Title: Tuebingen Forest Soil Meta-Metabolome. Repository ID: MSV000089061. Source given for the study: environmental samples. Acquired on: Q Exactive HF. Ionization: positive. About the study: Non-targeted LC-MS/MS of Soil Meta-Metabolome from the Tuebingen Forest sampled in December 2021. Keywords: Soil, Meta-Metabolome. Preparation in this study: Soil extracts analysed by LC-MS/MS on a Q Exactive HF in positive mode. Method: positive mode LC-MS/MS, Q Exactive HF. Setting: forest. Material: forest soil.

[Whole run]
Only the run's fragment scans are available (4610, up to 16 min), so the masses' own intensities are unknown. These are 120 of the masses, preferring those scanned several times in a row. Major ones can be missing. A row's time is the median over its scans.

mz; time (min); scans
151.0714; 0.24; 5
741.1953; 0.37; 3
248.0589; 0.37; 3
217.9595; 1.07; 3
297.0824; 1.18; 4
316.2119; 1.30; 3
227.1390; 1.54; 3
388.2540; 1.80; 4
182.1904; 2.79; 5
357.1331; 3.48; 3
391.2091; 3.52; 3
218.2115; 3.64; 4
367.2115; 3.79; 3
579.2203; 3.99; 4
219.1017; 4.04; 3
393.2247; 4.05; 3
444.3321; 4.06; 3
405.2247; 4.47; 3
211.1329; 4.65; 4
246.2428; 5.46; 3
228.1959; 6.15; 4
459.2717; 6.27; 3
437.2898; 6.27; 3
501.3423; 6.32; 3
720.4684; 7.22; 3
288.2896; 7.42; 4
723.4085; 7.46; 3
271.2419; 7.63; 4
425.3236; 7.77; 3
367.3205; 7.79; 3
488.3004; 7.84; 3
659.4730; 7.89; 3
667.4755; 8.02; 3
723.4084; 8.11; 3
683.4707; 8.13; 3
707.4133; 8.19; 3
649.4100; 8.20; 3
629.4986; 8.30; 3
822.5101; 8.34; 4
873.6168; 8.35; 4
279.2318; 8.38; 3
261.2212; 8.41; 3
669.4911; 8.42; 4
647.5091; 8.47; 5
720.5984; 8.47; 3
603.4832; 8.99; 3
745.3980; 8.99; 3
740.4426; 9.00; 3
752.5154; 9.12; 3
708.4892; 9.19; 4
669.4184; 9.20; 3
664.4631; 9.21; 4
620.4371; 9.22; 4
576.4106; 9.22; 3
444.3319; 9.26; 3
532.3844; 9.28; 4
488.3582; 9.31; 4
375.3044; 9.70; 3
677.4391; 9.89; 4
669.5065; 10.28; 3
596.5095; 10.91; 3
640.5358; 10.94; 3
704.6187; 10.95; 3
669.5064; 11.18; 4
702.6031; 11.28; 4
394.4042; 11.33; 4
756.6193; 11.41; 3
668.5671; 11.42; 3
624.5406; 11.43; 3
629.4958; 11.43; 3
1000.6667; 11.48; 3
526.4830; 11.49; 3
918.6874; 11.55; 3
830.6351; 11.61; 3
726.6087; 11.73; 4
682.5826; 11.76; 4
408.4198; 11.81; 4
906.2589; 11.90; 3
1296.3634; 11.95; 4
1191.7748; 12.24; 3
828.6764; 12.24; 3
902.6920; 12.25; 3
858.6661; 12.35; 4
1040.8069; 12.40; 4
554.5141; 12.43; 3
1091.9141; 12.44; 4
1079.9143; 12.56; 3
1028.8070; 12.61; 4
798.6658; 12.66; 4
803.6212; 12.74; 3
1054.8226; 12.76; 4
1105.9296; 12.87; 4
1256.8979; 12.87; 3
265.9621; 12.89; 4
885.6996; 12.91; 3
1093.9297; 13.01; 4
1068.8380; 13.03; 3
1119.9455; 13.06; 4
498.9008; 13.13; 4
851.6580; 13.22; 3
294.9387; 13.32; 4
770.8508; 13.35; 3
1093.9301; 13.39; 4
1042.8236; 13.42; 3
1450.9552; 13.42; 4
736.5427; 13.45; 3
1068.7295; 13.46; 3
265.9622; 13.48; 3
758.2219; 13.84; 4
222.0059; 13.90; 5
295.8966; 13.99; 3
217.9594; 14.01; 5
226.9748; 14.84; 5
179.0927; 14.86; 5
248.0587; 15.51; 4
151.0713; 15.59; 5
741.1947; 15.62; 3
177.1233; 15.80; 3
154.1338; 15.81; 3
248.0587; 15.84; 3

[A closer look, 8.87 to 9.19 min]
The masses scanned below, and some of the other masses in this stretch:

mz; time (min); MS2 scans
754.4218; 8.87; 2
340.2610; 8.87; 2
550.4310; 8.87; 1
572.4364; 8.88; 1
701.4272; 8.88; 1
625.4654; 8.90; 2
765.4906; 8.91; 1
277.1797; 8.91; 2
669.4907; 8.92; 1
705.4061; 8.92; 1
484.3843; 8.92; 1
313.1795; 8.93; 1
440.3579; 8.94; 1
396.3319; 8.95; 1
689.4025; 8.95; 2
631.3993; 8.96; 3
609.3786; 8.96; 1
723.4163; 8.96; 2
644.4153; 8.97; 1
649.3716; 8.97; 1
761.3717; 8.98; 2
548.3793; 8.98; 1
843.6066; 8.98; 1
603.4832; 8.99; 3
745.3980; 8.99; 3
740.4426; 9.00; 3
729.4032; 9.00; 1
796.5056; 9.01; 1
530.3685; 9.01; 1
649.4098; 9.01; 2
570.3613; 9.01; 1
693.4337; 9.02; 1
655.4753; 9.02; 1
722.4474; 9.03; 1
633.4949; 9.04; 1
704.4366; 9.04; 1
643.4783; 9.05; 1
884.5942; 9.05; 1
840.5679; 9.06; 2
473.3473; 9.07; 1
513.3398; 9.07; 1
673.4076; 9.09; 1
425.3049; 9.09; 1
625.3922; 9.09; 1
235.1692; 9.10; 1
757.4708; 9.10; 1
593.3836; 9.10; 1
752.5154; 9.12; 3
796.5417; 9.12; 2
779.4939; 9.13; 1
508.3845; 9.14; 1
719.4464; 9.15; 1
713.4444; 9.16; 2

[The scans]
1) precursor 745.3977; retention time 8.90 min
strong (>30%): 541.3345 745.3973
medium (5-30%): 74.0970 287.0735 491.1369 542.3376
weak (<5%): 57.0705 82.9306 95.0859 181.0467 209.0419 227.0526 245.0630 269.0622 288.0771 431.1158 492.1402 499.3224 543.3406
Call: Ion C35H62NaO15+, likely [M+Na]+ of C35H62O15; structure open.
Peaks: 209.0419 = C8H10NaO5+; 227.0526 = C8H12NaO6+; 245.0630 = C8H14NaO7+; 287.0735 = C10H16NaO8+; 491.1369 = C18H28NaO14+; 541.3345 = C27H50NaO9+; 745.3973 = C35H62NaO15+ (precursor)

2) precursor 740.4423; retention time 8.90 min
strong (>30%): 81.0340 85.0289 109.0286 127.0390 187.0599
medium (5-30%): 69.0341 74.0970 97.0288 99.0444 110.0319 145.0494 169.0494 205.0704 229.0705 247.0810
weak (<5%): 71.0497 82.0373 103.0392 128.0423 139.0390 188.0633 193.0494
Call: Appears at about the same time as scan 1, and the two masses fit one molecule, C35H62O15, as [M+Na]+ there and [M+NH4]+ here. That would make the ion C35H66NO15+.
Peaks: 69.0341 = C4H5O+; 81.0340 = C5H5O+; 85.0289 = C4H5O2+; 97.0288 = C5H5O2+; 99.0444 = C5H7O2+; 109.0286 = C6H5O2+; 127.0390 = C6H7O3+; 145.0494 = C6H9O4+; 169.0494 = C8H9O4+; 187.0599 = C8H11O5+; 205.0704 = C8H13O6+; 229.0705 = C10H13O6+; 247.0810 = C10H15O7+

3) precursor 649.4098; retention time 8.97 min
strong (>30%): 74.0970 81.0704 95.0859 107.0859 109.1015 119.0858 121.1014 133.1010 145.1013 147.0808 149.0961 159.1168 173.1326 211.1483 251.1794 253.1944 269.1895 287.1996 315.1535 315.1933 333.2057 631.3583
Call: Small ions: 173.1326 C13H17+, 149.0961 C10H13O+, 119.0858 C9H11+, 109.1015 C8H13+, 107.0859 C8H11+, 95.0859 C7H11+, 81.0704 C6H9+, 74.0970 C4H12N+. No formula scored well. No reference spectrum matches.

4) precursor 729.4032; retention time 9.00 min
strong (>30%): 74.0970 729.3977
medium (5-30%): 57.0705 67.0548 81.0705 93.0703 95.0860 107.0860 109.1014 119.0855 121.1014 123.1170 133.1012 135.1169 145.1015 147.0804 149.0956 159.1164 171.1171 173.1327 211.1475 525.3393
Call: Small ions: 173.1327 C13H17+, 171.1171 C13H15+, 119.0855 C9H11+, 109.1014 C8H13+, 107.0860 C8H11+, 95.0860 C7H11+, 93.0703 C7H9+. No formula scored well. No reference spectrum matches.

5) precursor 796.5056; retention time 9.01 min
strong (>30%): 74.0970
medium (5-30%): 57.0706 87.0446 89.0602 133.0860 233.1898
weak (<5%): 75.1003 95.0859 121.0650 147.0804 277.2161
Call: Small ions: 89.0602 C4H9O2+, 87.0446 C4H7O2+. Often a marker: 89.0602 (polyethylene glycol unit); isomers are possible. No formula scored well. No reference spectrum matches.

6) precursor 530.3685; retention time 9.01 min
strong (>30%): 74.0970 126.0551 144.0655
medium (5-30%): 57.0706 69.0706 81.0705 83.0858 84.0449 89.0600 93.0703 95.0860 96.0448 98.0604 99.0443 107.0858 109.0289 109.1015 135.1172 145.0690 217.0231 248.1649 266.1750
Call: Composition C28H52NO8+; not identified further.
Peaks: 57.0706 = C4H9+; 69.0706 = C5H9+; 74.0970 = C4H12N+; 81.0705 = C6H9+; 83.0858 = C6H11+; 84.0449 = C4H6NO+; 93.0703 = C7H9+; 95.0860 = C7H11+; 96.0448 = C5H6NO+; 98.0604 = C5H8NO+; 99.0443 = C5H7O2+; 107.0858 = C8H11+; 109.0289 = C6H5O2+; 109.1015 = C8H13+; 126.0551 = C6H8NO2+; 144.0655 = C6H10NO3+; 248.1649 = C15H22NO2+; 266.1750 = C15H24NO3+

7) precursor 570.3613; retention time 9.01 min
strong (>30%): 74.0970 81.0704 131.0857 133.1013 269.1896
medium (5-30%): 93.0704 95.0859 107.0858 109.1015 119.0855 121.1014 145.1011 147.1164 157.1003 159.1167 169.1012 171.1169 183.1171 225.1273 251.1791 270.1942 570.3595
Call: Ion C28H53NNaO9+, likely [M+Na]+ of C28H53NO9; structure open. Another ion of the same compound would help confirm this.
Peaks: 74.0970 = C4H12N+; 81.0704 = C6H9+; 93.0704 = C7H9+; 95.0859 = C7H11+; 107.0858 = C8H11+; 109.1015 = C8H13+; 119.0855 = C9H11+; 131.0857 = C10H11+; 169.1012 = C13H13+; 171.1169 = C13H15+; 183.1171 = C14H15+; 225.1273 = C16H17O+; 251.1791 = C19H23+; 269.1896 = C19H25O+; 570.3595 = C28H53NNaO9+ (precursor)

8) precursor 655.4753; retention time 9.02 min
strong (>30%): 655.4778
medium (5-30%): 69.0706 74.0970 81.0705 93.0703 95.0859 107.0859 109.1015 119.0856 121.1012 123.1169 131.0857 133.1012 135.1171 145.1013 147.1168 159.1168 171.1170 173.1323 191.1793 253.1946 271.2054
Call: Small ions: 173.1323 C13H17+, 171.1170 C13H15+, 131.0857 C10H11+, 119.0856 C9H11+, 109.1015 C8H13+, 107.0859 C8H11+, 95.0859 C7H11+, 93.0703 C7H9+, 74.0970 C4H12N+. No formula scored well. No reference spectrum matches.

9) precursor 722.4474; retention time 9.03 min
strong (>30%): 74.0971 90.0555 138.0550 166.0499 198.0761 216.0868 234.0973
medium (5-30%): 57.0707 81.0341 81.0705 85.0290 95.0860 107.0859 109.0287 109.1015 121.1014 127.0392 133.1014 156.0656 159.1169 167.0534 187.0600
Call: Best ion formula, uncertain: C39H64NO11+. Likely class: Prenol lipids.
Peaks: 57.0707 = C4H9+; 74.0971 = C4H12N+; 81.0341 = C5H5O+; 81.0705 = C6H9+; 85.0290 = C4H5O2+; 90.0555 = C3H8NO2+; 95.0860 = C7H11+; 107.0859 = C8H11+; 109.0287 = C6H5O2+; 109.1015 = C8H13+; 127.0392 = C6H7O3+; 138.0550 = C7H8NO2+; 156.0656 = C7H10NO3+; 166.0499 = C8H8NO3+; 187.0600 = C8H11O5+; 198.0761 = C9H12NO4+; 216.0868 = C9H14NO5+; 234.0973 = C9H16NO6+

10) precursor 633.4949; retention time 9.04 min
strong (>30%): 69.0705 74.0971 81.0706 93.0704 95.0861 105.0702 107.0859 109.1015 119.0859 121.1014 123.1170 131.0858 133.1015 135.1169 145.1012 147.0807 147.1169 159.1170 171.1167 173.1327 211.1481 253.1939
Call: Small ions: 173.1327 C13H17+, 171.1167 C13H15+, 131.0858 C10H11+, 119.0859 C9H11+, 109.1015 C8H13+, 107.0859 C8H11+, 105.0702 C8H9+, 95.0861 C7H11+, 93.0704 C7H9+. No formula scored well. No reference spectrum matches.

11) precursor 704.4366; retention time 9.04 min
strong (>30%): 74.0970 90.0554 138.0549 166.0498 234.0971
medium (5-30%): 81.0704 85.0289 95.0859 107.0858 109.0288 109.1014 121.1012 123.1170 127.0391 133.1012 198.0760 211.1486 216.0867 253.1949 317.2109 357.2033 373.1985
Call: Best ion formula, uncertain: C39H62NO10+.
Peaks: 74.0970 = C4H12N+; 81.0704 = C6H9+; 85.0289 = C4H5O2+; 90.0554 = C3H8NO2+; 95.0859 = C7H11+; 107.0858 = C8H11+; 109.0288 = C6H5O2+; 109.1014 = C8H13+; 127.0391 = C6H7O3+; 138.0549 = C7H8NO2+; 166.0498 = C8H8NO3+; 198.0760 = C9H12NO4+; 211.1486 = C16H19+; 216.0867 = C9H14NO5+; 234.0971 = C9H16NO6+; 253.1949 = C19H25+; 317.2109 = C20H29O3+

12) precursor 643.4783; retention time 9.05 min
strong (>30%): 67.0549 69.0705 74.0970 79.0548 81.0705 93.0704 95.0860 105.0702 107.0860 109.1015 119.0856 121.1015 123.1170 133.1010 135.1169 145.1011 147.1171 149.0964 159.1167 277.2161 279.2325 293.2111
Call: Small ions: 149.0964 C10H13O+, 119.0856 C9H11+, 109.1015 C8H13+, 107.0860 C8H11+, 105.0702 C8H9+, 95.0860 C7H11+, 93.0704 C7H9+. No formula scored well. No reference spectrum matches.

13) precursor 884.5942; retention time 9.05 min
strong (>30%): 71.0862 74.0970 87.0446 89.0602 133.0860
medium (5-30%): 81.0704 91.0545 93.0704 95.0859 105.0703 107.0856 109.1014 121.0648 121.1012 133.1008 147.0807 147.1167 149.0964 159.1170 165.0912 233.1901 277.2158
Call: Small ions: 165.0912 C10H13O2+, 149.0964 C10H13O+, 121.0648 C8H9O+, 109.1014 C8H13+, 107.0856 C8H11+, 105.0703 C8H9+, 95.0859 C7H11+, 93.0704 C7H9+, 91.0545 C7H7+, 89.0602 C4H9O2+, 87.0446 C4H7O2+, 81.0704 C6H9+. Often a marker: 89.0602 (polyethylene glycol unit); isomers are possible. No formula scored well. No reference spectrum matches.

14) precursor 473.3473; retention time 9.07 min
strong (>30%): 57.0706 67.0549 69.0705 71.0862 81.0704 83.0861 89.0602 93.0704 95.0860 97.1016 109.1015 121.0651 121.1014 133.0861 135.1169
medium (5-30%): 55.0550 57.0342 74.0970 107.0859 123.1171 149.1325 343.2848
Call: Best ion formula, uncertain: C26H49O7+.
Peaks: 55.0550 = C4H7+; 57.0342 = C3H5O+; 57.0706 = C4H9+; 67.0549 = C5H7+; 69.0705 = C5H9+; 71.0862 = C5H11+; 81.0704 = C6H9+; 83.0861 = C6H11+; 93.0704 = C7H9+; 95.0860 = C7H11+; 97.1016 = C7H13+; 107.0859 = C8H11+; 109.1015 = C8H13+; 121.0651 = C8H9O+; 149.1325 = C11H17+; 343.2848 = C20H39O4+

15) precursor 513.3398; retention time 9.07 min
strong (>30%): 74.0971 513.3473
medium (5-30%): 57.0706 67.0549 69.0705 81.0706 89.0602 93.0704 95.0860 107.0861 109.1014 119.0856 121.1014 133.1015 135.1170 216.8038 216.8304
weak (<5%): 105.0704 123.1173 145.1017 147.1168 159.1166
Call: Small ions: 119.0856 C9H11+, 109.1014 C8H13+, 107.0861 C8H11+, 105.0704 C8H9+, 95.0860 C7H11+, 93.0704 C7H9+, 89.0602 C4H9O2+. Often a marker: 89.0602 (polyethylene glycol unit); isomers are possible. No formula scored well. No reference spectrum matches.

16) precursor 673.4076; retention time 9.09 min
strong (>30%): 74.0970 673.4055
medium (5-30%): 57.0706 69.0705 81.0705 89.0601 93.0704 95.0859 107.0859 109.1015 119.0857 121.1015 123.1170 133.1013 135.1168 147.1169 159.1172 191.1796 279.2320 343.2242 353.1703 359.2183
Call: Best ion formula, uncertain: C40H58NaO7+. Another ion of the same compound would help confirm this.
Peaks: 57.0706 = C4H9+; 69.0705 = C5H9+; 81.0705 = C6H9+; 93.0704 = C7H9+; 95.0859 = C7H11+; 107.0859 = C8H11+; 109.1015 = C8H13+; 119.0857 = C9H11+; 191.1796 = C14H23+; 279.2320 = C18H31O2+; 343.2242 = C20H32NaO3+; 673.4055 = C40H58NaO7+ (precursor)

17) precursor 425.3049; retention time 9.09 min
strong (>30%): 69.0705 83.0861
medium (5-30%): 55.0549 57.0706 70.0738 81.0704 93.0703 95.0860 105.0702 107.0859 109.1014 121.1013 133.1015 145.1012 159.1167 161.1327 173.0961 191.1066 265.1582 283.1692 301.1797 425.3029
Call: Composition C28H41O3+; not identified further. Likely class: Steroids and steroid derivatives.
Peaks: 55.0549 = C4H7+; 57.0706 = C4H9+; 69.0705 = C5H9+; 81.0704 = C6H9+; 83.0861 = C6H11+; 93.0703 = C7H9+; 95.0860 = C7H11+; 105.0702 = C8H9+; 107.0859 = C8H11+; 109.1014 = C8H13+; 161.1327 = C12H17+; 173.0961 = C12H13O+; 191.1066 = C12H15O2+; 265.1582 = C19H21O+; 283.1692 = C19H23O2+; 301.1797 = C19H25O3+; 425.3029 = C28H41O3+ (precursor)

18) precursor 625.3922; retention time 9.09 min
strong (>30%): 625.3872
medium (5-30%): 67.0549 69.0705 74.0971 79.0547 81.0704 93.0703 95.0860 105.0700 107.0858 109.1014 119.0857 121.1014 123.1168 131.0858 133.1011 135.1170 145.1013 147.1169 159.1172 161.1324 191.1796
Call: Small ions: 161.1324 C12H17+, 131.0858 C10H11+, 119.0857 C9H11+, 109.1014 C8H13+, 107.0858 C8H11+, 105.0700 C8H9+, 95.0860 C7H11+, 93.0703 C7H9+, 81.0704 C6H9+, 79.0547 C6H7+. No formula scored well. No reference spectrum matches.

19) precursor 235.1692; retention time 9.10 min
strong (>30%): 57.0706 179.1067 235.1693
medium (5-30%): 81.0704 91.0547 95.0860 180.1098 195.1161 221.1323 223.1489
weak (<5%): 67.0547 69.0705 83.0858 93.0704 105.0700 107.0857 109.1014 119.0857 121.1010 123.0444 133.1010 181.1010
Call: Ion C15H23O2+, likely [M+H]+ of C15H22O2; structure open.
Peaks: 57.0706 = C4H9+; 67.0547 = C5H7+; 69.0705 = C5H9+; 81.0704 = C6H9+; 83.0858 = C6H11+; 91.0547 = C7H7+; 93.0704 = C7H9+; 95.0860 = C7H11+; 105.0700 = C8H9+; 107.0857 = C8H11+; 109.1014 = C8H13+; 119.0857 = C9H11+; 123.0444 = C7H7O2+; 179.1067 = C11H15O2+ (C4H8 lost); 235.1693 = C15H23O2+ (precursor)
Chance of each structure for C15H22O2 [M+H]+: 3,5-Di-tert-butylsalicylaldehyde, CC(C)(C)c1cc(C=O)c(O)c(C(C)(C)C)c1 0.28; 3,5-Ditert-butyl-4-hydroxybenzaldehyde, CC(C)(C)c1cc(C=O)cc(C(C)(C)C)c1O 0.17; other 0.55

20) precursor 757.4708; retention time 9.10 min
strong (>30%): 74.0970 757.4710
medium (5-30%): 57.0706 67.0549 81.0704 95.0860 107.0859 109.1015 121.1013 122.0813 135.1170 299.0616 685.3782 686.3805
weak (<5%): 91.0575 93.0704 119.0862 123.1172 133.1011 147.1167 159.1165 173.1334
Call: Best ion formula, uncertain: C35H69N2O15+. Another ion of the same compound would help confirm this.
Peaks: 57.0706 = C4H9+; 67.0549 = C5H7+; 74.0970 = C4H12N+; 81.0704 = C6H9+; 93.0704 = C7H9+; 95.0860 = C7H11+; 107.0859 = C8H11+; 109.1015 = C8H13+; 119.0862 = C9H11+; 122.0813 = C4H12NO3+; 173.1334 = C13H17+; 685.3782 = C30H57N2O15+ (C5H12 lost); 757.4710 = C35H69N2O15+ (precursor)

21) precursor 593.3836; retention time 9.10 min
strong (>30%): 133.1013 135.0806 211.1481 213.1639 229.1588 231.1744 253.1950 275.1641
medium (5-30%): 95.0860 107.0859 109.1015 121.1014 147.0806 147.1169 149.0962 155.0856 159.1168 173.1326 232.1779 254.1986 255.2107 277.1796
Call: Small ions: 173.1326 C13H17+, 155.0856 C12H11+, 149.0962 C10H13O+, 135.0806 C9H11O+, 109.1015 C8H13+, 107.0859 C8H11+, 95.0860 C7H11+. No formula scored well. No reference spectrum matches.

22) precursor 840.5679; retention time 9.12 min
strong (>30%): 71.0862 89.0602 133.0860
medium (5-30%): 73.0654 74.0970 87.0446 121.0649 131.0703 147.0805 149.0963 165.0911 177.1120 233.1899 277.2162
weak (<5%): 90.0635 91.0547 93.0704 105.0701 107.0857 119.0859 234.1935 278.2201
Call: Ion C42H82NO15+, likely [M+NH4]+ of C42H78O15; structure open.
Peaks: 71.0862 = C5H11+; 73.0654 = C4H9O+; 87.0446 = C4H7O2+; 89.0602 = C4H9O2+; 91.0547 = C7H7+; 93.0704 = C7H9+; 119.0859 = C9H11+; 121.0649 = C8H9O+; 131.0703 = C6H11O3+; 147.0805 = C10H11O+; 149.0963 = C10H13O+; 165.0911 = C10H13O2+; 177.1120 = C8H17O4+; 233.1899 = C16H25O+; 277.2162 = C18H29O2+

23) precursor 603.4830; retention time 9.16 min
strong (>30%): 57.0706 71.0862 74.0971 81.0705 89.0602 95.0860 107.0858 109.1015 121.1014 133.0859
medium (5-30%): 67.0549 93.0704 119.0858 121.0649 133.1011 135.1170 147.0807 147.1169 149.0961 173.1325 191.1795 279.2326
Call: Best ion formula, uncertain: C34H67O8+. Likely class: Fatty Acyls. A better scan would help confirm this.
Peaks: 57.0706 = C4H9+; 67.0549 = C5H7+; 71.0862 = C5H11+; 81.0705 = C6H9+; 93.0704 = C7H9+; 95.0860 = C7H11+; 107.0858 = C8H11+; 109.1015 = C8H13+; 119.0858 = C9H11+; 121.0649 = C8H9O+; 147.0807 = C10H11O+; 149.0961 = C10H13O+; 173.1325 = C13H17+; 191.1795 = C14H23+; 279.2326 = C18H31O2+

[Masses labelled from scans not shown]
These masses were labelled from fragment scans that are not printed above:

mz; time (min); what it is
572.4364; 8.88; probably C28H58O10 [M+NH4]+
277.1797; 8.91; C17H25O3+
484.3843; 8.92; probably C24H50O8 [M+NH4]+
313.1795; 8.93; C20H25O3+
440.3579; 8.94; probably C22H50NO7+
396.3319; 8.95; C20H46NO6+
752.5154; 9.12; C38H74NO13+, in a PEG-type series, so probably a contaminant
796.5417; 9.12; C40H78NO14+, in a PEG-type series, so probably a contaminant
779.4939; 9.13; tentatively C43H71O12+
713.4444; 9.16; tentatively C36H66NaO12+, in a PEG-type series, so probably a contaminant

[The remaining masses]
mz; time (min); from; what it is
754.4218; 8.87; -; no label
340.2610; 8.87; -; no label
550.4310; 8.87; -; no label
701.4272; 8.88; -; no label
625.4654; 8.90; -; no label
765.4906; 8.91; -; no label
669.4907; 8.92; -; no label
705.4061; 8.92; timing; probably [M+H-H2O]+ of the molecule that gives 740.4426 (C35H62O15)
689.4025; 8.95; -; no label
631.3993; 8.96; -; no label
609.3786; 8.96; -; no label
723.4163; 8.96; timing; probably [M+H]+ of the molecule that gives 740.4426 (C35H62O15)
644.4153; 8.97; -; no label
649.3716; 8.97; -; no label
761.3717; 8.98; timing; probably [M+K]+ of the molecule that gives 740.4426 (C35H62O15)
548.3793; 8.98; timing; probably [M+H]+ of the molecule that gives 570.3613 (C28H53NO9)
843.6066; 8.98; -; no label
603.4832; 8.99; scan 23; tentatively C34H67O8+
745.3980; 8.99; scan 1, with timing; probably [M+Na]+ of the molecule that gives 740.4426 (C35H62O15)
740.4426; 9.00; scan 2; probably C35H62O15 [M+NH4]+
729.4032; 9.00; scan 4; no label
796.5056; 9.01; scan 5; no label
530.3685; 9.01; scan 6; C28H52NO8+
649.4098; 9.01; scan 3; no label
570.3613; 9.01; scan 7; probably C28H53NO9 [M+Na]+
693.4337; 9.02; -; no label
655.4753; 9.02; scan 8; no label
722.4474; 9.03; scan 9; tentatively C39H64NO11+
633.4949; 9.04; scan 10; no label
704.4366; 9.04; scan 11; tentatively C39H62NO10+
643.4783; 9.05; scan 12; no label
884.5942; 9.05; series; likely an ethoxylated polymer, one of a series 44.026 Da apart in neutral mass
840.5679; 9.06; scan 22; probably C42H78O15 [M+NH4]+, in a PEG-type series, so probably a contaminant
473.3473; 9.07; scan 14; tentatively C26H49O7+
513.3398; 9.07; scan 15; no label
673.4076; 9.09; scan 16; tentatively C40H58NaO7+
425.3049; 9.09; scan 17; C28H41O3+
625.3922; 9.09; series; likely an ethoxylated polymer, one of a series 44.026 Da apart in neutral mass
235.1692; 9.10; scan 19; probably C15H22O2 [M+H]+
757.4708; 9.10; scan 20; tentatively C35H69N2O15+
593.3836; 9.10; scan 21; no label
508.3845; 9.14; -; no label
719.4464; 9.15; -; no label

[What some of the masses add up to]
- At 9.00 min, 5 masses probably come from one molecule, C35H62O15: 740.4426 [M+NH4]+, 723.4163 [M+H]+, 745.3980 [M+Na]+, 761.3717 [M+K]+ and 705.4061 [M+H-H2O]+.
- At 9.01 min, 2 masses probably come from one molecule, C28H53NO9: 570.3613 [M+Na]+ and 548.3793 [M+H]+.